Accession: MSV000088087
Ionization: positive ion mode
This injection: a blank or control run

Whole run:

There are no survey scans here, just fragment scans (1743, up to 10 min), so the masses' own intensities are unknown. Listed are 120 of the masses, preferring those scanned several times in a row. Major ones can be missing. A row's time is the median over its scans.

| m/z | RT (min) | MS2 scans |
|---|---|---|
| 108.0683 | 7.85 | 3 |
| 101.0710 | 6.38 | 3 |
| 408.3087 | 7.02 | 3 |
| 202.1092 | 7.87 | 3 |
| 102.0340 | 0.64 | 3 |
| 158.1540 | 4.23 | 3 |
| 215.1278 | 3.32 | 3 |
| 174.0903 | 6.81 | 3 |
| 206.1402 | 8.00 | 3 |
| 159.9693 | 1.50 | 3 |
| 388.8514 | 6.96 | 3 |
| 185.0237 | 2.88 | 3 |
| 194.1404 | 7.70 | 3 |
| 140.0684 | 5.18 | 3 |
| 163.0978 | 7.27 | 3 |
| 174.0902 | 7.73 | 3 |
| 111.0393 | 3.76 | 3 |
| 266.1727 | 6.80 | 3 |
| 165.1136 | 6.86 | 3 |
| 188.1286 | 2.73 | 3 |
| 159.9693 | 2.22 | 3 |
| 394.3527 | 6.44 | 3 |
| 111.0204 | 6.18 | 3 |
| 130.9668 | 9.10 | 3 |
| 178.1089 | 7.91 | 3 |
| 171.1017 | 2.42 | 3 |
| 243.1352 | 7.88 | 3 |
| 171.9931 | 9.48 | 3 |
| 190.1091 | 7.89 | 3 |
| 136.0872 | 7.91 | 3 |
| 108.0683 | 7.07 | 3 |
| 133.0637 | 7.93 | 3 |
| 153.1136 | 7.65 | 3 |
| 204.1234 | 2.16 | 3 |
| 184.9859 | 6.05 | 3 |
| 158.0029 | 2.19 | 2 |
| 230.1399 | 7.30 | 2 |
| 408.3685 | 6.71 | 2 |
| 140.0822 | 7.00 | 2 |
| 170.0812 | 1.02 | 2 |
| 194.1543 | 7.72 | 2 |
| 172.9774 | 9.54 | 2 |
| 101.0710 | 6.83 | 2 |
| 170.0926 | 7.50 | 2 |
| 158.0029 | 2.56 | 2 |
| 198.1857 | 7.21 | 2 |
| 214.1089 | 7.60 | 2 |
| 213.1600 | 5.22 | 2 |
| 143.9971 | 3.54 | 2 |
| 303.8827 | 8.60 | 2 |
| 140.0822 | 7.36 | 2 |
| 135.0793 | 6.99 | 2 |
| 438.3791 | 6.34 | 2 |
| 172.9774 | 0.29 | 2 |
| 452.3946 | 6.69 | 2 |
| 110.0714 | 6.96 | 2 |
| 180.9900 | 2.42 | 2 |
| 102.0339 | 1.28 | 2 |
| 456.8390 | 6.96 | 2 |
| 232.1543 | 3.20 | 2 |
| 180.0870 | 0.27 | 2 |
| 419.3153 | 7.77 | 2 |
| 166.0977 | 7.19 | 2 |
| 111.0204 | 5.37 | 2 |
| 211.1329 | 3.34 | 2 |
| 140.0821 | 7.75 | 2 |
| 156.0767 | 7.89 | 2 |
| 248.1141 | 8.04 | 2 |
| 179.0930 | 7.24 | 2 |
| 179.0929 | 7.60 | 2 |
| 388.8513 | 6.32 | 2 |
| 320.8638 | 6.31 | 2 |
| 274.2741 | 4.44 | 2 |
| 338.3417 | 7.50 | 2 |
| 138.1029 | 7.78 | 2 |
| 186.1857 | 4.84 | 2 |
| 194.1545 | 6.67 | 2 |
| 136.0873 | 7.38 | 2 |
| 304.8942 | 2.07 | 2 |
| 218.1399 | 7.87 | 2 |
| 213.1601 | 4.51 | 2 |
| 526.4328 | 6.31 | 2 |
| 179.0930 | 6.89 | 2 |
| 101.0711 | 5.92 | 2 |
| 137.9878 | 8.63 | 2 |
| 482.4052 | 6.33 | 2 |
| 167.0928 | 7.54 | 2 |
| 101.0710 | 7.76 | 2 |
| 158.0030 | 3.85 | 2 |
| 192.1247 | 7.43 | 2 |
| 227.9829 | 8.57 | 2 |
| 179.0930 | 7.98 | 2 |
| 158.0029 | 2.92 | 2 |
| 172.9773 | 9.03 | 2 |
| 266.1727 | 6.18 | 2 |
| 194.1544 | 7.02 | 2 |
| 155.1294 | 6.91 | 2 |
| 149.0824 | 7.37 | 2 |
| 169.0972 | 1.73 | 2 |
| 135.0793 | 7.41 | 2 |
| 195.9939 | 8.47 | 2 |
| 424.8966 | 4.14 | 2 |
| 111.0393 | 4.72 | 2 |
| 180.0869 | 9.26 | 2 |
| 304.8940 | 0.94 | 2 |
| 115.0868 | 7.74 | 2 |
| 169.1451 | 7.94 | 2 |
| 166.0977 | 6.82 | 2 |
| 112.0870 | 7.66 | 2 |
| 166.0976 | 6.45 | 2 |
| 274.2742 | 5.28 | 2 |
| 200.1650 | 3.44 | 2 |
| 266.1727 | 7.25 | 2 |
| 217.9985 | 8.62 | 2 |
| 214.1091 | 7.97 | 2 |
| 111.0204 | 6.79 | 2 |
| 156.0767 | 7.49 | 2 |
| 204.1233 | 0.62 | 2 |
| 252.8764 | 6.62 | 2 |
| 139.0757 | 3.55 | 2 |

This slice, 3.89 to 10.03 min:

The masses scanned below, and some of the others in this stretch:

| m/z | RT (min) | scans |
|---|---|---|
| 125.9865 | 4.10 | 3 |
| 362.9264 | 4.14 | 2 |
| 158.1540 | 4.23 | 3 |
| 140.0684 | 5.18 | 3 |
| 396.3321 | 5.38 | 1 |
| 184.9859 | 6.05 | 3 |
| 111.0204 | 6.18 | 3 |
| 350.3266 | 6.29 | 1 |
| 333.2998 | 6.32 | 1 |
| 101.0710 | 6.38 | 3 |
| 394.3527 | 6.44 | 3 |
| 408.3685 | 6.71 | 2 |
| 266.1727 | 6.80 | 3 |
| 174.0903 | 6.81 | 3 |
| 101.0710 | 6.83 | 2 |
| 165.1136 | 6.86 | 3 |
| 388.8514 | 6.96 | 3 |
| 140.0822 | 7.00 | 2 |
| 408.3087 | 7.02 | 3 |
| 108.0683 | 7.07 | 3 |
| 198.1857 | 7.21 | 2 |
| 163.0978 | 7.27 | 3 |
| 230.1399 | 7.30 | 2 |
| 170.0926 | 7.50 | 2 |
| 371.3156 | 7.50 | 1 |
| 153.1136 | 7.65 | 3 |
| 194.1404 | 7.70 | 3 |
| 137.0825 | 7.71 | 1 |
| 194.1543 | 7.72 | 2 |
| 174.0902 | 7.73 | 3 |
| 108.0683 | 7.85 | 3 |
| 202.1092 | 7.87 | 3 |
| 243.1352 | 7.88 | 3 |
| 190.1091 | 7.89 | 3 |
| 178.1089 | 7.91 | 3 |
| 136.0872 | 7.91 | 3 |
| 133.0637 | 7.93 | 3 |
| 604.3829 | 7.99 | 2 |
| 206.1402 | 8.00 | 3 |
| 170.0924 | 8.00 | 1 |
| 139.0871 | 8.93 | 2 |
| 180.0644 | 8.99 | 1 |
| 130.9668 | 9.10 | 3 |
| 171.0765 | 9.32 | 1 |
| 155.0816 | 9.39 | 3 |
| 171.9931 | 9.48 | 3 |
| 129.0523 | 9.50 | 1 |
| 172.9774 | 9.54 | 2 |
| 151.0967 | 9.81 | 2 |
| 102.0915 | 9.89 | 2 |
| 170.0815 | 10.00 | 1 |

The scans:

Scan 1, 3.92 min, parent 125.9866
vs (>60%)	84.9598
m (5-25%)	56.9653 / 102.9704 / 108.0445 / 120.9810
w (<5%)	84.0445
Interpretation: Reads as calcium adduct ion (CaC3H4NO2+). Confidence 0.65.

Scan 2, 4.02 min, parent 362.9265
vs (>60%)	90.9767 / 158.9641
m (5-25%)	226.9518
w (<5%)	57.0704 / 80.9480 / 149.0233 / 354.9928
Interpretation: Likely salt cluster ion. Confidence 0.94.

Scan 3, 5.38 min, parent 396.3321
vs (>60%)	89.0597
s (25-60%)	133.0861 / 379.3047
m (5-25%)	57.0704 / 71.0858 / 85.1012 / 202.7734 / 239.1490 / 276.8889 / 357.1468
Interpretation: C20H46NO6+; most likely C20H42O6 as [M+NH4]+. No structure assigned. Confidence 0.94.
Annotated peaks:
m/z 379.3047 C20H43O6+ (NH3 lost)
m/z 239.1490 C10H23O6+
m/z 133.0861 C6H13O3+
m/z 89.0597 C4H9O2+
m/z 85.1012 C6H13+
m/z 71.0858 C5H11+
m/z 57.0704 C4H9+
Possible structures for C20H42O6 [M+NH4]+ (probability):
2-[2-[2-[2-(2-decoxyethoxy)ethoxy]ethoxy]ethoxy]ethanol, CCCCCCCCCCOCCOCCOCCOCCOCCO (0.52)
CCCCC(C)CCCCOCCOCCOCCOCCOCCO (0.06)
CCCCCCC(C)CCOCCOCCOCCOCCOCCO (0.05)
CC(C)CCCCCCCOCCOCCOCCOCCOCCO (0.04)
CCCCCC(C)CCCOCCOCCOCCOCCOCCO (0.04)
none of these (0.29)

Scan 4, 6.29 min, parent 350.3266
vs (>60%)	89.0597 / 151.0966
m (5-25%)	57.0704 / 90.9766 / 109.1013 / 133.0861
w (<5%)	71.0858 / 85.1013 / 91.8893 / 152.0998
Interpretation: C19H44NO4+; most likely C19H40O4 as [M+NH4]+. No structure assigned. Confidence 0.94. Class: Organooxygen compounds.
Annotated peaks:
m/z 151.0966 C6H15O4+
m/z 109.1013 C8H13+
m/z 85.1013 C6H13+
m/z 71.0858 C5H11+
m/z 57.0704 C4H9+
Possible structures for C19H40O4 [M+NH4]+ (probability):
2-[2-(2-tridecoxyethoxy)ethoxy]ethanol, CCCCCCCCCCCCCOCCOCCOCCO (0.50)
2-[2-(2-tridecan-2-yloxyethoxy)ethoxy]ethanol, CCCCCCCCCCCC(C)OCCOCCOCCO (0.09)
none of these (0.41)

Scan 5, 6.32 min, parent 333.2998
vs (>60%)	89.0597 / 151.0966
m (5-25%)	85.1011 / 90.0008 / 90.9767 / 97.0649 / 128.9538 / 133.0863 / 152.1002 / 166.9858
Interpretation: Appears at about the same time as scan 4, and the two masses fit one molecule, C19H40O4, as [M+NH4]+ there and [M+H]+ here. Tentatively 2-[2-(2-tridecoxyethoxy)ethoxy]ethanol, CCCCCCCCCCCCCOCCOCCOCCO or a related isomer (C19H40O4, [M+H]+). Confidence 0.69.
Annotated peaks:
m/z 151.0966 C6H15O4+
m/z 97.0649 C6H9O+
m/z 85.1011 C6H13+

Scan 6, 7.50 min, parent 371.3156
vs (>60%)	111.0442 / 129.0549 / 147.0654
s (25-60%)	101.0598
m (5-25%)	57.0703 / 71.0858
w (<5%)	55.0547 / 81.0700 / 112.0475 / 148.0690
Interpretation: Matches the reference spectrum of Di(2-ethylhexyl) adipate. Formula C22H42O4, ion [M+H]+, structure CCCCC(CC)COC(=O)CCCCC(=O)OCC(CC)CCCC. Regioisomers cannot be ruled out by MS2.
Annotated peaks:
m/z 147.0654 C6H11O4+
m/z 129.0549 C6H9O3+
m/z 111.0442 C6H7O2+
m/z 101.0598 C5H9O2+
m/z 71.0858 C5H11+
m/z 57.0703 C4H9+ (piece *CCCC)
m/z 55.0547 C4H7+

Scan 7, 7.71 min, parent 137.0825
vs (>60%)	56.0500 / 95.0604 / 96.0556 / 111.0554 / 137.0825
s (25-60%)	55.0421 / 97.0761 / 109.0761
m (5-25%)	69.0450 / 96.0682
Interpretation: The ion is C6H9N4+. Confidence 0.96.
Annotated peaks:
m/z 137.0825 C6H9N4+ precursor
m/z 97.0761 C5H9N2+ (CN2 lost)
m/z 96.0556 C4H6N3+ (C2H3N lost)
m/z 95.0604 C5H7N2+ (CH2N2 lost)
m/z 69.0450 C3H5N2+ (C3H4N2 lost)
m/z 56.0500 C3H6N+ (C3H3N3 lost)

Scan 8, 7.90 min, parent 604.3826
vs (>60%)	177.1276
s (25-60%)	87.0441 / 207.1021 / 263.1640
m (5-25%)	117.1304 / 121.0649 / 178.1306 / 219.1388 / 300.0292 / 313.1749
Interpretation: Likely Cc1cc(CCC(=O)OCCOCCOCCOC(=O)CCc2cc(C)c(O)c(C(C)(C)C)c2)cc(C(C)(C)C)c1O (C34H50O8, [M+NH4]+). Confidence 0.81.
Annotated peaks:
m/z 263.1640 C16H23O3+ (piece *CCOC(=O)CCc1cc(C)c(O)c(C(C)(C)C)c1)
m/z 219.1388 C14H19O2+ (piece *C(=O)CCc1cc(C)c(O)c(C(C)(C)C)c1)
m/z 207.1021 C12H15O3+
m/z 177.1276 C12H17O+ (piece *Cc1cc(C)c(O)c(C(C)(C)C)c1)
m/z 121.0649 C8H9O+
m/z 87.0441 C4H7O2+
Possible structures for C34H50O8 [M+NH4]+ (probability):
Cc1cc(CCC(=O)OCCOCCOCCOC(=O)CCc2cc(C)c(O)c(C(C)(C)C)c2)cc(C(C)(C)C)c1O (0.81)
none of these (0.19)

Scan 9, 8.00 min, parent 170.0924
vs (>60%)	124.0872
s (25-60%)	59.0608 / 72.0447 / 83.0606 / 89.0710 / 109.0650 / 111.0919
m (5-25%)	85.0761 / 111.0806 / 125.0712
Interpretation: C7H12N3O2+; most likely C7H11N3O2 as [M+H]+. No structure assigned. Confidence 0.78.
Annotated peaks:
m/z 125.0712 C6H9N2O+ (CH3NO lost)
m/z 124.0872 C6H10N3+ (CH2O2 lost)
m/z 111.0919 C6H11N2+ (CHNO2 lost)
m/z 89.0710 C3H9N2O+ (C4H3NO lost)
m/z 85.0761 C4H9N2+ (C3H3NO2 lost)
m/z 83.0606 C4H7N2+ (C3H5NO2 lost)
m/z 72.0447 C3H6NO+ (C4H6N2O lost)
m/z 59.0608 C2H7N2+
Possible structures (probability):
1-Methyl-L-histidine, Cn1cnc(CC(N)C(=O)O)c1 as [M+H]+ (0.06)
3-methylhistidine, C[n+]1c[nH]cc1CC(N)C(=O)O as [M+H]+ (0.06)
2-(1H-imidazol-5-ylmethylamino)propanoic acid, CC(NCc1cnc[nH]1)C(=O)O as [M+H]+ (0.04)
none of these (0.84)

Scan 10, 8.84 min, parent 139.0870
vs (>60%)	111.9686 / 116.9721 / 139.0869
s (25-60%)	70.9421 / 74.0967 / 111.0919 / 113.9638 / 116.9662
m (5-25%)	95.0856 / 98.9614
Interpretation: Ion formula probably C7H11N2O+. The call may need more than this one scan. Some main peaks are unassigned, so the spectrum may be mixed.

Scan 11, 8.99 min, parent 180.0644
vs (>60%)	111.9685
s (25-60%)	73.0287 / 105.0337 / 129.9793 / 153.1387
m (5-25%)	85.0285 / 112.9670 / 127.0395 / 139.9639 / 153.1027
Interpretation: Neutral losses: C2H5NO2 to 105.0337. Small ions: 127.0395 C6H7O3+, 85.0285 C4H5O2+, 73.0287 C3H5O2+.

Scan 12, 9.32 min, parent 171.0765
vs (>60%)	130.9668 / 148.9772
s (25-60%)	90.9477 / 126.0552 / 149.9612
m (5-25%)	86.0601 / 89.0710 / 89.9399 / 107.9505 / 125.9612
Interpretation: Ion formula probably C7H11N2O3+. The call may need more than this one scan. Some main peaks are unassigned, so the spectrum may be mixed.

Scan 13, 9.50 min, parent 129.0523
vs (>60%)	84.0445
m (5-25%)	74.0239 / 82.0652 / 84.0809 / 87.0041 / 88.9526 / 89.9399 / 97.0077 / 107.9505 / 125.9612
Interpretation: Small ions: 84.0445 C4H6NO+, 74.0239 C2H4NO2+. Commonly read as 84.0445 (glutamate or glutamine fragment), though other structures fit.

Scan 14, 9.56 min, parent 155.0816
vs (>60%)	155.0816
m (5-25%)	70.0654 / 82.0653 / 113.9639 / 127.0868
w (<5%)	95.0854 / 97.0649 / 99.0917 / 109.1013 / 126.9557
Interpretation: The ion is C7H11N2O2+. Confidence 1.00.
Annotated peaks:
m/z 155.0816 C7H11N2O2+ precursor
m/z 127.0868 C6H11N2O+ (CO lost)
m/z 99.0917 C5H11N2+ (C2O2 lost)
m/z 97.0649 C6H9O+ (CH2N2O lost)
m/z 82.0653 C5H8N+ (C2H3NO2 lost)
m/z 70.0654 C4H8N+ (C3H3NO2 lost)
Possible structures for C7H10N2O2 [M+H]+ (probability):
Cyclo-prolylglycine, O=C1NCC(=O)N2CCCC12 (0.25)
3-propylidenepiperazine-2,5-dione, CCC=C1NC(=O)CNC1=O (0.08)
3-propan-2-ylidenepiperazine-2,5-dione, CC(C)=C1NC(=O)CNC1=O (0.07)
none of these (0.60)

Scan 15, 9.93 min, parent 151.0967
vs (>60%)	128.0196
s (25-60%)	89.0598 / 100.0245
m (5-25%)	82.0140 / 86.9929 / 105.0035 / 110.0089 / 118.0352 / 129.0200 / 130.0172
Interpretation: The ion is C6H15O4+. Some main peaks are unassigned, so the spectrum may be mixed.

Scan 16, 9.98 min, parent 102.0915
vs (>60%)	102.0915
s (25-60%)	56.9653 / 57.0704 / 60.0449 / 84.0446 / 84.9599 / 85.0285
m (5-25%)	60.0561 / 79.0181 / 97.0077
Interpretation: The ion is C5H12NO+.

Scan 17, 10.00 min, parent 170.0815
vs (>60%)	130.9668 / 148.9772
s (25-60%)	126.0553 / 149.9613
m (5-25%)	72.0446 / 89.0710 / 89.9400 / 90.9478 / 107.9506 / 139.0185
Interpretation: Small ions: 126.0553 C6H8NO2+, 89.0710 C3H9N2O+, 72.0446 C3H6NO+.

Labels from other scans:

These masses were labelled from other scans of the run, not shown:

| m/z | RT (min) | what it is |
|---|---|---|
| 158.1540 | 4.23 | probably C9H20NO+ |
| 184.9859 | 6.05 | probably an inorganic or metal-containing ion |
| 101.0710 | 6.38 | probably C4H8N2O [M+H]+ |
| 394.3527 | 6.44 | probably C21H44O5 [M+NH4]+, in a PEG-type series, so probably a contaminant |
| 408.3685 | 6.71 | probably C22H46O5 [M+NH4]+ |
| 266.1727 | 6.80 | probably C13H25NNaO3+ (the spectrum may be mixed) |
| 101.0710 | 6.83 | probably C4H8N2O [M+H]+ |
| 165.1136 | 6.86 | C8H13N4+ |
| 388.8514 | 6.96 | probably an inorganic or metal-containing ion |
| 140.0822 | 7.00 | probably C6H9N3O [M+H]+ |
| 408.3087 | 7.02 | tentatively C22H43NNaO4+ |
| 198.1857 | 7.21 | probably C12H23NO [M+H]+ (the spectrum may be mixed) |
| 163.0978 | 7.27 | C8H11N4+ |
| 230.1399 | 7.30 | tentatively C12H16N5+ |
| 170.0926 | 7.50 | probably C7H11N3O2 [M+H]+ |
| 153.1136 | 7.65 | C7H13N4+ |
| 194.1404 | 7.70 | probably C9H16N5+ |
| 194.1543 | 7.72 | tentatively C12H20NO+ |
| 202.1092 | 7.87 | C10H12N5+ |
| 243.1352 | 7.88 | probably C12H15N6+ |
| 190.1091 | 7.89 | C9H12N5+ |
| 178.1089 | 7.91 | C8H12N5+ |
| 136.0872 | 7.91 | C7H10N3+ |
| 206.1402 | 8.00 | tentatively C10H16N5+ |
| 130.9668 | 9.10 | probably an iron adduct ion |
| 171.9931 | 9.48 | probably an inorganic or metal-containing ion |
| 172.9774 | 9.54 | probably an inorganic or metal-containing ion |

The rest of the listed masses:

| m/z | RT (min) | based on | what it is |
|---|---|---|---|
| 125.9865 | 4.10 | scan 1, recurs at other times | probably a calcium adduct ion (perhaps background, or a peak's tail) |
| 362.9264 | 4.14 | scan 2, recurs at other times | probably a salt cluster ion (perhaps background, or a peak's tail) |
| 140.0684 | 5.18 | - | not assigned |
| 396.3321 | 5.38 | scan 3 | probably C20H42O6 [M+NH4]+ |
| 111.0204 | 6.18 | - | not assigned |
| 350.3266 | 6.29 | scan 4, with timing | probably [M+NH4]+ of the molecule that gives 333.2998 (tentatively 2-[2-(2-tridecoxyethoxy)ethoxy]ethanol or an isomer), usually a lab contaminant |
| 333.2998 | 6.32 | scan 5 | tentatively 2-[2-(2-tridecoxyethoxy)ethoxy]ethanol or an isomer, C19H40O4 [M+H]+, usually a lab contaminant |
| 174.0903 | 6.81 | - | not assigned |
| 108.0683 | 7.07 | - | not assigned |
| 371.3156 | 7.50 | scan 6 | putatively Di(2-ethylhexyl) adipate, C22H42O4 [M+H]+, usually a lab contaminant |
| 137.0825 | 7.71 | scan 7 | C6H9N4+ |
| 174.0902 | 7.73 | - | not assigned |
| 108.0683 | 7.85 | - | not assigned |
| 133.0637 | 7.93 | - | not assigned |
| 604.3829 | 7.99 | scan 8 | likely Cc1cc(CCC(=O)OCCOCCOCCOC(=O)CCc2cc(C)c(O)c(C(C)(C)C)c2)cc(C(C)(C)C)c1O, C34H50O8 [M+NH4]+, usually a lab contaminant |
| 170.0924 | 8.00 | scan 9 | probably C7H11N3O2 [M+H]+ |
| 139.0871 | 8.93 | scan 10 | tentatively C7H11N2O+ (the spectrum may be mixed) |
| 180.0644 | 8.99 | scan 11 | not assigned |
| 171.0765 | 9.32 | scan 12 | tentatively C7H11N2O3+ (the spectrum may be mixed) |
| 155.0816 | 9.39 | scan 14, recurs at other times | C7H11N2O2+ (perhaps background, or a peak's tail) |
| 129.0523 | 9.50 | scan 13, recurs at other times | not assigned (perhaps background, or a peak's tail) |
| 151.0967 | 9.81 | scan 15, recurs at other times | probably C6H15O4+ (the spectrum may be mixed) (perhaps background, or a peak's tail) |
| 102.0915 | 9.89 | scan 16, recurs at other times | probably C5H12NO+ (perhaps background, or a peak's tail) |
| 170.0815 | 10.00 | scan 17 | not assigned |

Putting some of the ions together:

- At 6.32 min, 2 masses probably come from one molecule, tentatively 2-[2-(2-tridecoxyethoxy)ethoxy]ethanol or an isomer (C19H40O4), usually a lab contaminant: 333.2998 [M+H]+ and 350.3266 [M+NH4]+.